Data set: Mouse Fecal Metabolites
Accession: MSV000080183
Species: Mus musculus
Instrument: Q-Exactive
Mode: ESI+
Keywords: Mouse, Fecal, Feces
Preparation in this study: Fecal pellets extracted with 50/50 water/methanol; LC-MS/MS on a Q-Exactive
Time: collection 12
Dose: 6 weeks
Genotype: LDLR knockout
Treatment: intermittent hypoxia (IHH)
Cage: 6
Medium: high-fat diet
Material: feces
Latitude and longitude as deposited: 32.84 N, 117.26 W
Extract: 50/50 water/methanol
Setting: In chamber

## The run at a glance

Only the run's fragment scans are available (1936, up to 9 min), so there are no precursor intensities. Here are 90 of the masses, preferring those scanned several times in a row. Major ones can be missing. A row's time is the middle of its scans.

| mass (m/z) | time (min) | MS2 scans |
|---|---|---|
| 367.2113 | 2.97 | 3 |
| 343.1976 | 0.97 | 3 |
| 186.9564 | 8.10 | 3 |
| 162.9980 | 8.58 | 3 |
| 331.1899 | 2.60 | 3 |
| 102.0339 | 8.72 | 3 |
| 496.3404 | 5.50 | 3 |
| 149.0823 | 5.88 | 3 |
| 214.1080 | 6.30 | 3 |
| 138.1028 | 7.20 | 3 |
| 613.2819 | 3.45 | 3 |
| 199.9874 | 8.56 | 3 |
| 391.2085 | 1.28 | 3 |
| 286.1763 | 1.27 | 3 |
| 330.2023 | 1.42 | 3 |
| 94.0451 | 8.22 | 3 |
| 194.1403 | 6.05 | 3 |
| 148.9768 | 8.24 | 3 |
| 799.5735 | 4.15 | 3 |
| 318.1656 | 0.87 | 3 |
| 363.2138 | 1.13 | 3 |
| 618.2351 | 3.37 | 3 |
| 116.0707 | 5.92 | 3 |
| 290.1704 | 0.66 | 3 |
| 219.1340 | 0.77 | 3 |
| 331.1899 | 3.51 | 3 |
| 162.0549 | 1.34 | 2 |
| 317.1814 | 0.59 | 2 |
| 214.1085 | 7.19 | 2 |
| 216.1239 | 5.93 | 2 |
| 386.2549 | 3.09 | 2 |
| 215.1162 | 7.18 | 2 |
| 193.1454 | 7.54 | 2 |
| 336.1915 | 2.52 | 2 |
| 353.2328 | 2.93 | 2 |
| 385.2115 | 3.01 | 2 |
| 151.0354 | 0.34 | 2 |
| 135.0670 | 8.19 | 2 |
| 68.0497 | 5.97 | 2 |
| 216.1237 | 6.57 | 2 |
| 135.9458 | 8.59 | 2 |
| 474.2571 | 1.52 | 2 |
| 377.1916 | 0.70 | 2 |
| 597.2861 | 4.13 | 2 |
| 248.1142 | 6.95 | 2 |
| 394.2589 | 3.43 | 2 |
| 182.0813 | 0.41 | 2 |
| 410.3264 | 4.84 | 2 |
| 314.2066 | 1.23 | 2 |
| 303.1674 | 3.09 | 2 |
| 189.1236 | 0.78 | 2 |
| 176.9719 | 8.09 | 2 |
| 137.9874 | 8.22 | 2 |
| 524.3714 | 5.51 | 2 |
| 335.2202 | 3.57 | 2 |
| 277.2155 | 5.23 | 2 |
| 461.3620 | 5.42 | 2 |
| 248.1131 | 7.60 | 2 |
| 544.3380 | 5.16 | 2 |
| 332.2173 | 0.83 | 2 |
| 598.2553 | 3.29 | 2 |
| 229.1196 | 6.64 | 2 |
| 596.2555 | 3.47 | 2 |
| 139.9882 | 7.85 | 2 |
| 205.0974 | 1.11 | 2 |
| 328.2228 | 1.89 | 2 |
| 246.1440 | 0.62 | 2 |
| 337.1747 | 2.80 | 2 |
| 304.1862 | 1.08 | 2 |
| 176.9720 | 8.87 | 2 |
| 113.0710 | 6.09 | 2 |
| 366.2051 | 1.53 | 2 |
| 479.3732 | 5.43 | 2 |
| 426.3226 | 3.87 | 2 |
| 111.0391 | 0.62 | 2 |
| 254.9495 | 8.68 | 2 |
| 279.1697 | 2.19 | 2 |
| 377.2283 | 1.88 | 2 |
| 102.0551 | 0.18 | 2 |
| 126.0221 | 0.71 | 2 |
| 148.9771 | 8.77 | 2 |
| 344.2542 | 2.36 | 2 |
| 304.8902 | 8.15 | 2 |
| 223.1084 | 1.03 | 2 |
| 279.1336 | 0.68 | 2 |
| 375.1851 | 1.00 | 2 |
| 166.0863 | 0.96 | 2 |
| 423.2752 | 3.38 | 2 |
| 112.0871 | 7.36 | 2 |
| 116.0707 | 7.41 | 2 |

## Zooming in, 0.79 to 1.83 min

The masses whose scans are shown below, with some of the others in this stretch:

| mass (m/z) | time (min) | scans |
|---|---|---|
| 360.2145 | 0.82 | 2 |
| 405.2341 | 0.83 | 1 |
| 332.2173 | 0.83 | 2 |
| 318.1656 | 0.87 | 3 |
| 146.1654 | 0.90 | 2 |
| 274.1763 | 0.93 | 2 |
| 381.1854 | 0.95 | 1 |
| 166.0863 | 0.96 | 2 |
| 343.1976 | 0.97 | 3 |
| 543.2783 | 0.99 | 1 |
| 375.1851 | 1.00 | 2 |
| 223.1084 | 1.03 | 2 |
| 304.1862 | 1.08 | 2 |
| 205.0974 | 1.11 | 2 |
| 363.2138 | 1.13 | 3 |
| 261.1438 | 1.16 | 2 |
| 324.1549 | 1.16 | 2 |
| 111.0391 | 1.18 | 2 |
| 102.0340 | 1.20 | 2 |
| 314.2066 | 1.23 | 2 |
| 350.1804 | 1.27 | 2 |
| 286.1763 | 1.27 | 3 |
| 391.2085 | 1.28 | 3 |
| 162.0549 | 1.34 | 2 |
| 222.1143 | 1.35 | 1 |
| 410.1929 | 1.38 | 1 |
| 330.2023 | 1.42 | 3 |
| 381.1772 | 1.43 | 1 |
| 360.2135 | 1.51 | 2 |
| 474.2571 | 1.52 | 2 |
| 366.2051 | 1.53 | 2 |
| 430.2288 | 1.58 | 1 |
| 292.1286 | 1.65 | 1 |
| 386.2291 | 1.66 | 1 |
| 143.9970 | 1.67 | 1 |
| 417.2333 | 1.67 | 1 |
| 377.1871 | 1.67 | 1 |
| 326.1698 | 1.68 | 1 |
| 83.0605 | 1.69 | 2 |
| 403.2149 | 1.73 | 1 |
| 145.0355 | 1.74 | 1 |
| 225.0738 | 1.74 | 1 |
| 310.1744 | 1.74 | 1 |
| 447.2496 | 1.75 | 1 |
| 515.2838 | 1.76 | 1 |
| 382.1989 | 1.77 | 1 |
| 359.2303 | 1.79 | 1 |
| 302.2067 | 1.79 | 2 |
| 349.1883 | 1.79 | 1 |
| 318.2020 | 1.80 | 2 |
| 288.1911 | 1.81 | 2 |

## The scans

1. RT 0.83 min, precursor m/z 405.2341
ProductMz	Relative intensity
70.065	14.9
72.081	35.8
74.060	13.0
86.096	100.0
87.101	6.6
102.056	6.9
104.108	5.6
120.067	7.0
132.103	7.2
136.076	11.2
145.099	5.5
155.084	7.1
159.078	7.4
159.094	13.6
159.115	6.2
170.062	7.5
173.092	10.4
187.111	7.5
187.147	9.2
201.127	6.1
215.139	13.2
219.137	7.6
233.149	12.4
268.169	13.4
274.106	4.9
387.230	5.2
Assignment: Likely formula C17H32N4O7 ([M+H]+, ion C17H33N4O7+). (p = 0.72).
Fragment ions:
m/z 70.065 C4H8N+
m/z 72.081 C4H10N+
m/z 74.060 C3H8NO+
m/z 86.096 C5H12N+
m/z 102.056 C4H8NO2+
m/z 104.108 C5H14NO+
m/z 136.076 C8H10NO+
m/z 173.092 C7H13N2O3+
m/z 201.127 C14H17O+
m/z 215.139 C10H19N2O3+
m/z 219.137 C14H19O2+
m/z 233.149 C10H21N2O4+
m/z 268.169 C16H20N4+•

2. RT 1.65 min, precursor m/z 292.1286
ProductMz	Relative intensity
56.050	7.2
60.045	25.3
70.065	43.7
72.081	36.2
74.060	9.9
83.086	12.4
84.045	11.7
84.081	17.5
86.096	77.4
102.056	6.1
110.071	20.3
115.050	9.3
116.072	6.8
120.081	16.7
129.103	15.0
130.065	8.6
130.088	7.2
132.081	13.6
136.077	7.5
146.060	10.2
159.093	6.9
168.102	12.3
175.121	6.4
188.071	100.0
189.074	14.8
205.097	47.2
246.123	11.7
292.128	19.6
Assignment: Likely NC(CO)C(=O)NC(Cc1c[nH]c2ccccc12)C(=O)O or a close isomer (C14H17N3O4, [M+H]+). (p = 0.71). Likely class: Carboxylic acids and derivatives.
Fragment ions:
m/z 56.050 C3H6N+
m/z 60.045 C2H6NO+
m/z 70.065 C4H8N+
m/z 72.081 C4H10N+
m/z 74.060 C3H8NO+
m/z 83.086 C6H11+
m/z 84.045 C4H6NO+
m/z 84.081 C5H10N+
m/z 86.096 C5H12N+
m/z 102.056 C4H8NO2+
m/z 110.071 C5H8N3+
m/z 115.050 C4H7N2O2+
m/z 120.081 C8H10N+
m/z 129.103 C6H13N2O+
m/z 130.065 C9H8N+
m/z 132.081 C9H10N+
m/z 146.060 C9H8NO+
m/z 168.102 C9H14NO2+
m/z 188.071 C11H10NO2+
m/z 205.097 C11H13N2O2+
m/z 246.123 C13H16N3O2+
m/z 292.128 C14H18N3O4+ (precursor)

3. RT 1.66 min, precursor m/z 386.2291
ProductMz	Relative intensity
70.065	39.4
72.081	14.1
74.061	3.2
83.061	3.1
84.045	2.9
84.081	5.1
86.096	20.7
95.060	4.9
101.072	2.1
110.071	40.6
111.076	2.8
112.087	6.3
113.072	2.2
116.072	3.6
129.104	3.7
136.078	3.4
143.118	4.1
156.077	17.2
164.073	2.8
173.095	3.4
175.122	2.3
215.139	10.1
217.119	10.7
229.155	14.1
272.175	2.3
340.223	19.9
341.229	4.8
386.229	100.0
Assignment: Likely formula C18H31N3O6 ([M+H]+, ion C18H32N3O6+). (p = 0.85).
Fragment ions:
m/z 70.065 C4H8N+
m/z 72.081 C4H10N+
m/z 74.061 C3H8NO+
m/z 83.061 C4H7N2+
m/z 84.045 C4H6NO+
m/z 84.081 C5H10N+
m/z 86.096 C5H12N+
m/z 95.060 C5H7N2+
m/z 101.072 C4H9N2O+
m/z 110.071 C5H8N3+
m/z 112.087 C5H10N3+
m/z 143.118 C7H15N2O+
m/z 156.077 C6H10N3O2+
m/z 215.139 C10H19N2O3+
m/z 217.119 C9H17N2O4+
m/z 229.155 C11H21N2O3+
m/z 272.175 C16H22N3O+
m/z 340.223 C17H30N3O4+
m/z 386.229 C18H32N3O6+ (precursor)

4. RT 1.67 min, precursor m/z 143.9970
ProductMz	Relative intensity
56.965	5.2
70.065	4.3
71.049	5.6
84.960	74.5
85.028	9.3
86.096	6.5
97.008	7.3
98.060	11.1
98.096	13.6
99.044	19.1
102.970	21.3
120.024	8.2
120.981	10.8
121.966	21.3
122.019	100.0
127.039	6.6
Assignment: Likely inorganic or metal-containing ion. A better scan would help confirm this. (p = 0.78)

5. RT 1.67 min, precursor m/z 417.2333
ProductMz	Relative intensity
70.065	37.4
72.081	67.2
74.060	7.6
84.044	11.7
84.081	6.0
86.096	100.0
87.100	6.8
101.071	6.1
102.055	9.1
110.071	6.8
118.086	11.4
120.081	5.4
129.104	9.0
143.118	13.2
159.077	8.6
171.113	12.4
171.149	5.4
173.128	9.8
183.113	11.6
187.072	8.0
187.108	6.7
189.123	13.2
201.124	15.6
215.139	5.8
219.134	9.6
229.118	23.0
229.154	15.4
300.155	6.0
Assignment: Likely formula C18H32N4O7 ([M+H]+, ion C18H33N4O7+). A better scan would help confirm this. (p = 0.88).
Fragment ions:
m/z 70.065 C4H8N+
m/z 72.081 C4H10N+
m/z 74.060 C3H8NO+
m/z 84.044 C4H6NO+
m/z 84.081 C5H10N+
m/z 86.096 C5H12N+
m/z 101.071 C4H9N2O+
m/z 102.055 C4H8NO2+
m/z 110.071 C5H8N3+
m/z 118.086 C5H12NO2+
m/z 120.081 C8H10N+
m/z 143.118 C7H15N2O+
m/z 159.077 C6H11N2O3+
m/z 171.113 C8H15N2O2+
m/z 171.149 C9H19N2O+
m/z 173.128 C8H17N2O2+
m/z 183.113 C9H15N2O2+
m/z 187.072 C7H11N2O4+
m/z 187.108 C8H15N2O3+
m/z 189.123 C8H17N2O3+
m/z 201.124 C9H17N2O3+
m/z 215.139 C10H19N2O3+
m/z 219.134 C9H19N2O4+
m/z 229.118 C10H17N2O4+
m/z 229.154 C11H21N2O3+
m/z 300.155 C13H22N3O5+

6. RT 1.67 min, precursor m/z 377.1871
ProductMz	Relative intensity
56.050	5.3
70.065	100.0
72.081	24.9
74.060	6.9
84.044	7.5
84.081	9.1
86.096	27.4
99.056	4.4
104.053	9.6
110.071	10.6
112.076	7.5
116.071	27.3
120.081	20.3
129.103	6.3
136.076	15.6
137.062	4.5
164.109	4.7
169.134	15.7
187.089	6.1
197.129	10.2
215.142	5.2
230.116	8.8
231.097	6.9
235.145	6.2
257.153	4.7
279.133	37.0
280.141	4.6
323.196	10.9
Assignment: Likely formula C15H28N4O5S ([M+H]+, ion C15H29N4O5S+). A better scan would help confirm this. (p = 0.74).
Fragment ions:
m/z 56.050 C3H6N+
m/z 70.065 C4H8N+
m/z 72.081 C4H10N+
m/z 74.060 C3H8NO+
m/z 84.044 C4H6NO+
m/z 84.081 C5H10N+
m/z 86.096 C5H12N+
m/z 99.056 C4H7N2O+
m/z 104.053 C4H10NS+
m/z 110.071 C5H8N3+
m/z 112.076 C6H10NO+
m/z 116.071 C5H10NO2+
m/z 120.081 C8H10N+
m/z 129.103 C6H13N2O+
m/z 136.076 C8H10NO+
m/z 169.134 C9H17N2O+
m/z 187.089 C8H15N2OS+
m/z 197.129 C10H17N2O2+
m/z 231.097 C9H15N2O5+
m/z 235.145 C13H19N2O2+
m/z 279.133 C14H19N2O4+

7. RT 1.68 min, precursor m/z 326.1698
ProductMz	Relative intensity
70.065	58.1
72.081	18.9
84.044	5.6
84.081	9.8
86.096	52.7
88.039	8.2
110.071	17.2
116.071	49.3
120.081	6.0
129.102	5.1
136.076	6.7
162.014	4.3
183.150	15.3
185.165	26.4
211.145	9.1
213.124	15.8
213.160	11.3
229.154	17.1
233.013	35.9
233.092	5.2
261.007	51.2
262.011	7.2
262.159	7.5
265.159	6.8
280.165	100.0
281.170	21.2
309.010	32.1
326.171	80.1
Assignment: Likely formula C15H23N3O5 ([M+H]+, ion C15H24N3O5+). (p = 0.82).
Fragment ions:
m/z 70.065 C4H8N+
m/z 72.081 C4H10N+
m/z 84.044 C4H6NO+
m/z 84.081 C5H10N+
m/z 86.096 C5H12N+
m/z 88.039 C3H6NO2+
m/z 110.071 C5H8N3+
m/z 116.071 C5H10NO2+
m/z 120.081 C8H10N+
m/z 129.102 C6H13N2O+
m/z 136.076 C8H10NO+
m/z 162.014 C3H4N3O5+
m/z 183.150 C10H19N2O+
m/z 185.165 C10H21N2O+
m/z 211.145 C11H19N2O2+
m/z 213.124 C10H17N2O3+
m/z 213.160 C11H21N2O2+
m/z 229.154 C11H21N2O3+
m/z 233.092 C12H13N2O3+
m/z 280.165 C14H22N3O3+
m/z 326.171 C15H24N3O5+ (precursor)

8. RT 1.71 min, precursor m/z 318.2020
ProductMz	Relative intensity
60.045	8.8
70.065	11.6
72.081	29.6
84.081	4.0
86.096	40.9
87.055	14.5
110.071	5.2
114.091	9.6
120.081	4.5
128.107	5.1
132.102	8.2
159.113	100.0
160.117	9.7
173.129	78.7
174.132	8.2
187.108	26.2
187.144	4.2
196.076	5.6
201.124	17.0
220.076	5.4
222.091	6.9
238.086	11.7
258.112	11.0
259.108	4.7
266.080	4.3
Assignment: Likely formula C14H27N3O5 ([M+H]+, ion C14H28N3O5+). (p = 0.97). Likely class: Carboxylic acids and derivatives.
Possible structures for C14H27N3O5 [M+H]+ (probability):
Ser-Val-Ile, CCC(C)C(NC(=O)C(NC(=O)C(N)CO)C(C)C)C(=O)O: 20%
Ser-Val-Leu, CC(C)CC(NC(=O)C(NC(=O)C(N)CO)C(C)C)C(=O)O: 15%
Ser-Leu-Val, CC(C)CC(NC(=O)C(N)CO)C(=O)NC(C(=O)O)C(C)C: 7%
something else: 58%
Fragment ions:
m/z 60.045 C2H6NO+
m/z 70.065 C4H8N+
m/z 72.081 C4H10N+
m/z 84.081 C5H10N+
m/z 86.096 C5H12N+
m/z 87.055 C3H7N2O+
m/z 110.071 C5H8N3+
m/z 114.091 C6H12NO+
m/z 120.081 C8H10N+
m/z 128.107 C7H14NO+
m/z 132.102 C6H14NO2+
m/z 159.113 C7H15N2O2+
m/z 173.129 C8H17N2O2+
m/z 187.108 C8H15N2O3+
m/z 187.144 C9H19N2O2+
m/z 201.124 C9H17N2O3+

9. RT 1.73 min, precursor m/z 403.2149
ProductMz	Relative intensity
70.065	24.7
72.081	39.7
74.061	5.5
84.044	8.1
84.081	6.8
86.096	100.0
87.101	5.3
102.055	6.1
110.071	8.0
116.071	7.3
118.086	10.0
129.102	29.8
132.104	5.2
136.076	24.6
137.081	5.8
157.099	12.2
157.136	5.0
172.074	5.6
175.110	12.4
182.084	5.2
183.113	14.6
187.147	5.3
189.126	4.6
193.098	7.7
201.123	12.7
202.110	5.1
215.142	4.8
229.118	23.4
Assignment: Low-mass fragments fit 118.086 C5H12NO2+, 116.071 C5H10NO2+, 102.055 C4H8NO2+, 86.096 C5H12N+, 84.081 C5H10N+, 84.044 C4H6NO+, 74.061 C3H8NO+, 72.081 C4H10N+, 70.065 C4H8N+.

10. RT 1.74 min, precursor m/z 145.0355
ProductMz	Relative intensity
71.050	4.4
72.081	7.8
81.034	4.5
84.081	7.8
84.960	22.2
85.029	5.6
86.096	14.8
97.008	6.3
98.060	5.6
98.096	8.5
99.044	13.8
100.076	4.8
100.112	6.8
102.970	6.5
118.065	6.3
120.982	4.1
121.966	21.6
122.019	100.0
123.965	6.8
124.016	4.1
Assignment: Low-mass fragments fit 85.029 C4H5O2+.

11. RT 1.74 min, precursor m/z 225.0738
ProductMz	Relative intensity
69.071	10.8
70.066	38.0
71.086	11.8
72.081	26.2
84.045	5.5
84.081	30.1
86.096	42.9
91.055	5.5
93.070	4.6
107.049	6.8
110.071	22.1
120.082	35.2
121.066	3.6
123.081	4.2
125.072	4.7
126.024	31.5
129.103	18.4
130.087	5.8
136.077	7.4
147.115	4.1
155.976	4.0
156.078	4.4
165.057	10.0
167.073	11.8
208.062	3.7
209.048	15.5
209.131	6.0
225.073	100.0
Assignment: Low-mass fragments fit 123.081 C8H11O+, 93.070 C7H9+, 84.045 C4H6NO+, 72.081 C4H10N+, 71.086 C5H11+, 70.066 C4H8N+, 69.071 C5H9+.

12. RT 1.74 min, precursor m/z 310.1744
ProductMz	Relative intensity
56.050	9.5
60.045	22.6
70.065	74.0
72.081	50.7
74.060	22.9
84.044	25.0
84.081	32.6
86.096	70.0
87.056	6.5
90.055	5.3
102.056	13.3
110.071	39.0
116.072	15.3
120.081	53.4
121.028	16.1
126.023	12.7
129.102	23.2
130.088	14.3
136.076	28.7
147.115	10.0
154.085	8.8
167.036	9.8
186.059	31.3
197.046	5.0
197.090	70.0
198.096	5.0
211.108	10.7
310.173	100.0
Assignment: Likely formula C13H25N3O4 ([M+Na]+, ion C13H25N3NaO4+). (p = 0.90).
Fragment ions:
m/z 56.050 C3H6N+
m/z 60.045 C2H6NO+
m/z 70.065 C4H8N+
m/z 72.081 C4H10N+
m/z 74.060 C3H8NO+
m/z 84.044 C4H6NO+
m/z 84.081 C5H10N+
m/z 86.096 C5H12N+
m/z 87.056 C3H7N2O+
m/z 90.055 C3H8NO2+
m/z 102.056 C4H8NO2+
m/z 110.071 C5H8N3+
m/z 120.081 C8H10N+
m/z 121.028 C7H5O2+
m/z 129.102 C6H13N2O+
m/z 136.076 C8H10NO+
m/z 154.085 C8H12NO2+
m/z 197.090 C7H14N2NaO3+
m/z 211.108 C10H15N2O3+
m/z 310.173 C13H25N3NaO4+ (precursor)

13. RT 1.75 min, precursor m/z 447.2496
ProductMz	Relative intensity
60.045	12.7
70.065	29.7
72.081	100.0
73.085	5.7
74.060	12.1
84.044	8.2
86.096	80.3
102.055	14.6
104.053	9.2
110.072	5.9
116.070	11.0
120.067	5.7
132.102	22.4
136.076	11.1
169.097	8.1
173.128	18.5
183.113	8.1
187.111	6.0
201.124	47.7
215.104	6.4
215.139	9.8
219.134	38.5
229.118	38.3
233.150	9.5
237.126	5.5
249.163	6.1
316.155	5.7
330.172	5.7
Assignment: Tentative formulas, best first: C24H35N2O6+ 0.19. Low-mass fragments fit 116.070 C5H10NO2+, 102.055 C4H8NO2+, 86.096 C5H12N+, 84.044 C4H6NO+, 74.060 C3H8NO+, 72.081 C4H10N+, 70.065 C4H8N+, 60.045 C2H6NO+.

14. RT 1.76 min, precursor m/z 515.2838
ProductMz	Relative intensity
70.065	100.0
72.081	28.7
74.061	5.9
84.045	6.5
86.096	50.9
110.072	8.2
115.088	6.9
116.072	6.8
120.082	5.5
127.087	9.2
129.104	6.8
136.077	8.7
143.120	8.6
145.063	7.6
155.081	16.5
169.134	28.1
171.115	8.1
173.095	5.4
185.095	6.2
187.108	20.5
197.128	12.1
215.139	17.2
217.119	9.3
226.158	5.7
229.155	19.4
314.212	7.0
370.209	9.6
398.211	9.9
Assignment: Best ion formula, uncertain: C22H39N6O8+. Another ion of the same compound would help confirm this. (p = 0.50).
Fragment ions:
m/z 70.065 C4H8N+
m/z 72.081 C4H10N+
m/z 74.061 C3H8NO+
m/z 84.045 C4H6NO+
m/z 86.096 C5H12N+
m/z 115.088 C5H11N2O+
m/z 127.087 C6H11N2O+
m/z 155.081 C7H11N2O2+
m/z 169.134 C9H17N2O+
m/z 187.108 C8H15N2O3+
m/z 197.128 C10H17N2O2+
m/z 215.139 C10H19N2O3+
m/z 226.158 C16H20N+
m/z 229.155 C11H21N2O3+
m/z 370.209 C16H28N5O5+

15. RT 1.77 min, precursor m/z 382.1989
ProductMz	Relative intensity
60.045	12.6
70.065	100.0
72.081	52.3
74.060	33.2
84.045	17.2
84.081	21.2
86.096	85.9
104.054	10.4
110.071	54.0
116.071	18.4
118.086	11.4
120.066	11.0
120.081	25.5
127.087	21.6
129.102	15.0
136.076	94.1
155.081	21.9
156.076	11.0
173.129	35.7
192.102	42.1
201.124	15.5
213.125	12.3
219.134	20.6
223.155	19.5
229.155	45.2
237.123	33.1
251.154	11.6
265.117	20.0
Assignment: Tentatively Tyr-Thr-Val, CC(C)C(NC(=O)C(NC(=O)C(N)Cc1ccc(O)cc1)C(C)O)C(=O)O or a related isomer (C18H27N3O6, [M+H]+). (p = 0.52).
Possible structures for C18H27N3O6 [M+H]+ (probability):
Tyr-Thr-Val, CC(C)C(NC(=O)C(NC(=O)C(N)Cc1ccc(O)cc1)C(C)O)C(=O)O: 41%
something else: 59%
Fragment ions:
m/z 60.045 C2H6NO+
m/z 70.065 C4H8N+
m/z 72.081 C4H10N+
m/z 74.060 C3H8NO+
m/z 84.045 C4H6NO+
m/z 84.081 C5H10N+
m/z 86.096 C5H12N+
m/z 110.071 C5H8N3+
m/z 116.071 C5H10NO2+
m/z 118.086 C5H12NO2+
m/z 120.066 C4H10NO3+
m/z 120.081 C8H10N+
m/z 127.087 C6H11N2O+
m/z 129.102 C6H13N2O+
m/z 136.076 C8H10NO+
m/z 155.081 C7H11N2O2+
m/z 156.076 C6H10N3O2+
m/z 173.129 C8H17N2O2+
m/z 192.102 C11H14NO2+
m/z 201.124 C9H17N2O3+
m/z 213.125 C10H17N2O3+
m/z 219.134 C9H19N2O4+
m/z 223.155 C10H23O5+
m/z 229.155 C11H21N2O3+
m/z 237.123 C12H17N2O3+
m/z 251.154 C17H19N2+
m/z 265.117 C13H17N2O4+

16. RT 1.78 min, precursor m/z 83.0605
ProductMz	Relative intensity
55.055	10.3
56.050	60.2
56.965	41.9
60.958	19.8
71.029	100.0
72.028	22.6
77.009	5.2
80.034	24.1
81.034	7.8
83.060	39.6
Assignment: Best ion formula, uncertain: C4H7N2+. The call may need more than this one scan. Some main peaks are unassigned, so the spectrum may be mixed.

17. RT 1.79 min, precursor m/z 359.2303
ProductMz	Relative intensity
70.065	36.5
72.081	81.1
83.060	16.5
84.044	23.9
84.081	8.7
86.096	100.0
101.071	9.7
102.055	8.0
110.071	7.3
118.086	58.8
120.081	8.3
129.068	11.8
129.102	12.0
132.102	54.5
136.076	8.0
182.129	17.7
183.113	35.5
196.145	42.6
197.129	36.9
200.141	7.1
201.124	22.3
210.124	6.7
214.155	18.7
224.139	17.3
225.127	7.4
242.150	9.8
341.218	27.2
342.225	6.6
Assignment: Tentatively Gln-Val-Leu, CC(C)CC(NC(=O)C(NC(=O)C(N)CCC(N)=O)C(C)C)C(=O)O or a related isomer (C16H30N4O5, [M+H]+). (p = 0.51).
Possible structures for C16H30N4O5 [M+H]+ (probability):
Gln-Val-Leu, CC(C)CC(NC(=O)C(NC(=O)C(N)CCC(N)=O)C(C)C)C(=O)O: 17%
Gln-Val-Ile, CCC(C)C(NC(=O)C(NC(=O)C(N)CCC(N)=O)C(C)C)C(=O)O: 10%
Gln-Leu-Val, CC(C)CC(NC(=O)C(N)CCC(N)=O)C(=O)NC(C(=O)O)C(C)C: 5%
something else: 68%
Fragment ions:
m/z 70.065 C4H8N+
m/z 72.081 C4H10N+
m/z 83.060 C4H7N2+
m/z 84.044 C4H6NO+
m/z 84.081 C5H10N+
m/z 86.096 C5H12N+
m/z 101.071 C4H9N2O+
m/z 102.055 C4H8NO2+
m/z 110.071 C5H8N3+
m/z 118.086 C5H12NO2+
m/z 120.081 C8H10N+
m/z 129.102 C6H13N2O+
m/z 132.102 C6H14NO2+
m/z 136.076 C8H10NO+
m/z 182.129 C9H16N3O+
m/z 183.113 C9H15N2O2+
m/z 196.145 C10H18N3O+
m/z 197.129 C10H17N2O2+
m/z 201.124 C9H17N2O3+
m/z 210.124 C10H16N3O2+
m/z 214.155 C10H20N3O2+
m/z 224.139 C11H18N3O2+
m/z 242.150 C11H20N3O3+
m/z 341.218 C16H29N4O4+

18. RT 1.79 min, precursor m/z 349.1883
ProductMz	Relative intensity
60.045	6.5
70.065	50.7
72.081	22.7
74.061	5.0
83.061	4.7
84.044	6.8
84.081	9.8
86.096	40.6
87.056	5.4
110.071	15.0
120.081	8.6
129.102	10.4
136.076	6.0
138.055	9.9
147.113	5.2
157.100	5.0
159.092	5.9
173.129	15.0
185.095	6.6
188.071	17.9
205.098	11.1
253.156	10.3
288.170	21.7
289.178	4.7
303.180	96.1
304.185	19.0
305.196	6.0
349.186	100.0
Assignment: Tentative formulas, best first: C17H25N4O4+ 0.21. Low-mass fragments fit 120.081 C8H10N+, 87.056 C3H7N2O+, 86.096 C5H12N+, 84.081 C5H10N+, 84.044 C4H6NO+, 74.061 C3H8NO+, 72.081 C4H10N+, 70.065 C4H8N+, 60.045 C2H6NO+.

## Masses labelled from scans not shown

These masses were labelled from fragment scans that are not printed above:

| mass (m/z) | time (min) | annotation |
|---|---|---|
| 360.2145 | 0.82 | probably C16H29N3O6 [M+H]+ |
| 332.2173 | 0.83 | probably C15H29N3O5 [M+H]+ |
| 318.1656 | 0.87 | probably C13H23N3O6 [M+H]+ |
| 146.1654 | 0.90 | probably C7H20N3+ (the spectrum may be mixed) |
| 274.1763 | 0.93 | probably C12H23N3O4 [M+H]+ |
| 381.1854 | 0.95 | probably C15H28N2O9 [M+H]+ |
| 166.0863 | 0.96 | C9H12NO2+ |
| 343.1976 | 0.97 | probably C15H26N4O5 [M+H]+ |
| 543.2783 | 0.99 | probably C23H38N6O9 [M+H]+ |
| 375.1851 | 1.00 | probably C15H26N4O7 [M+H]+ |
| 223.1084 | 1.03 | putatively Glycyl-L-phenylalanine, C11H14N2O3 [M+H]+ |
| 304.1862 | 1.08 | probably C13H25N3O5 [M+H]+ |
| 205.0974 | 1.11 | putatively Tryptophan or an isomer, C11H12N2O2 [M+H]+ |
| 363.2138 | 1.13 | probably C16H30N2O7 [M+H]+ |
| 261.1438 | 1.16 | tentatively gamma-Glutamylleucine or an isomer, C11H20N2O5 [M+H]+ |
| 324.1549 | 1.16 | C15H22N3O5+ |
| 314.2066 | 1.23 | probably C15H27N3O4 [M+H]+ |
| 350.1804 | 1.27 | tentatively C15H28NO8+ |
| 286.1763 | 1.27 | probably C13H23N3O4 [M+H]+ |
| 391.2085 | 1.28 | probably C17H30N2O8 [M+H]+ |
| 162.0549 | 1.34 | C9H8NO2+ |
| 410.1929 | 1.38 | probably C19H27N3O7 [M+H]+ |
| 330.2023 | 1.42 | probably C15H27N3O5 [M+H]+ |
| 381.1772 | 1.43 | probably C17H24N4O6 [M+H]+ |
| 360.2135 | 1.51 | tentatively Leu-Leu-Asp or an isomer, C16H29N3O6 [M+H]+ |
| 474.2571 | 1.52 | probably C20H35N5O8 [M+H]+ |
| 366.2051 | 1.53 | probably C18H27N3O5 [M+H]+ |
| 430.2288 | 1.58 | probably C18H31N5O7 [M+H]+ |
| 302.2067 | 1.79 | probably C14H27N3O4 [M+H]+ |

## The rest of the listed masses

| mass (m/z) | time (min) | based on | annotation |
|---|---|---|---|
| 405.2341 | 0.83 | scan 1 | probably C17H32N4O7 [M+H]+ |
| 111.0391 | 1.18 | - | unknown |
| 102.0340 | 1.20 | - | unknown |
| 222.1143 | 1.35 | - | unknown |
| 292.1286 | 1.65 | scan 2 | likely NC(CO)C(=O)NC(Cc1c[nH]c2ccccc12)C(=O)O or an isomer, C14H17N3O4 [M+H]+ |
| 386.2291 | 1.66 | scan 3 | probably C18H31N3O6 [M+H]+ |
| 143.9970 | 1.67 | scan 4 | probably an inorganic or metal-containing ion |
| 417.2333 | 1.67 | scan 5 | probably C18H32N4O7 [M+H]+ |
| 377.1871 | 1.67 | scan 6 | probably C15H28N4O5S [M+H]+ |
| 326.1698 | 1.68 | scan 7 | probably C15H23N3O5 [M+H]+ |
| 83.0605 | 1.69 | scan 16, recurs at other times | tentatively C4H7N2+ (the spectrum may be mixed) (perhaps background, or a peak's tail) |
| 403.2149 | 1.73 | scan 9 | unknown |
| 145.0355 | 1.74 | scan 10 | unknown |
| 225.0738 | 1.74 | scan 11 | unknown |
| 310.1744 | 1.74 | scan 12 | probably C13H25N3O4 [M+Na]+ |
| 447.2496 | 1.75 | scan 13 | unknown |
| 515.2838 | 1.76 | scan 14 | tentatively C22H39N6O8+ |
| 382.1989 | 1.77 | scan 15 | tentatively Tyr-Thr-Val or an isomer, C18H27N3O6 [M+H]+ |
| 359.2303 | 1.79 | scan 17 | tentatively Gln-Val-Leu or an isomer, C16H30N4O5 [M+H]+ |
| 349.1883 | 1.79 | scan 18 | unknown |
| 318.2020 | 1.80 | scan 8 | probably C14H27N3O5 [M+H]+ |
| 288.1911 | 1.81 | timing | probably [M+H]+ of the molecule that gives 310.1744 (C13H25N3O4) |

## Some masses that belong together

- At 1.74 min, 2 masses probably come from one molecule, C13H25N3O4: 310.1744 [M+Na]+ and 288.1911 [M+H]+.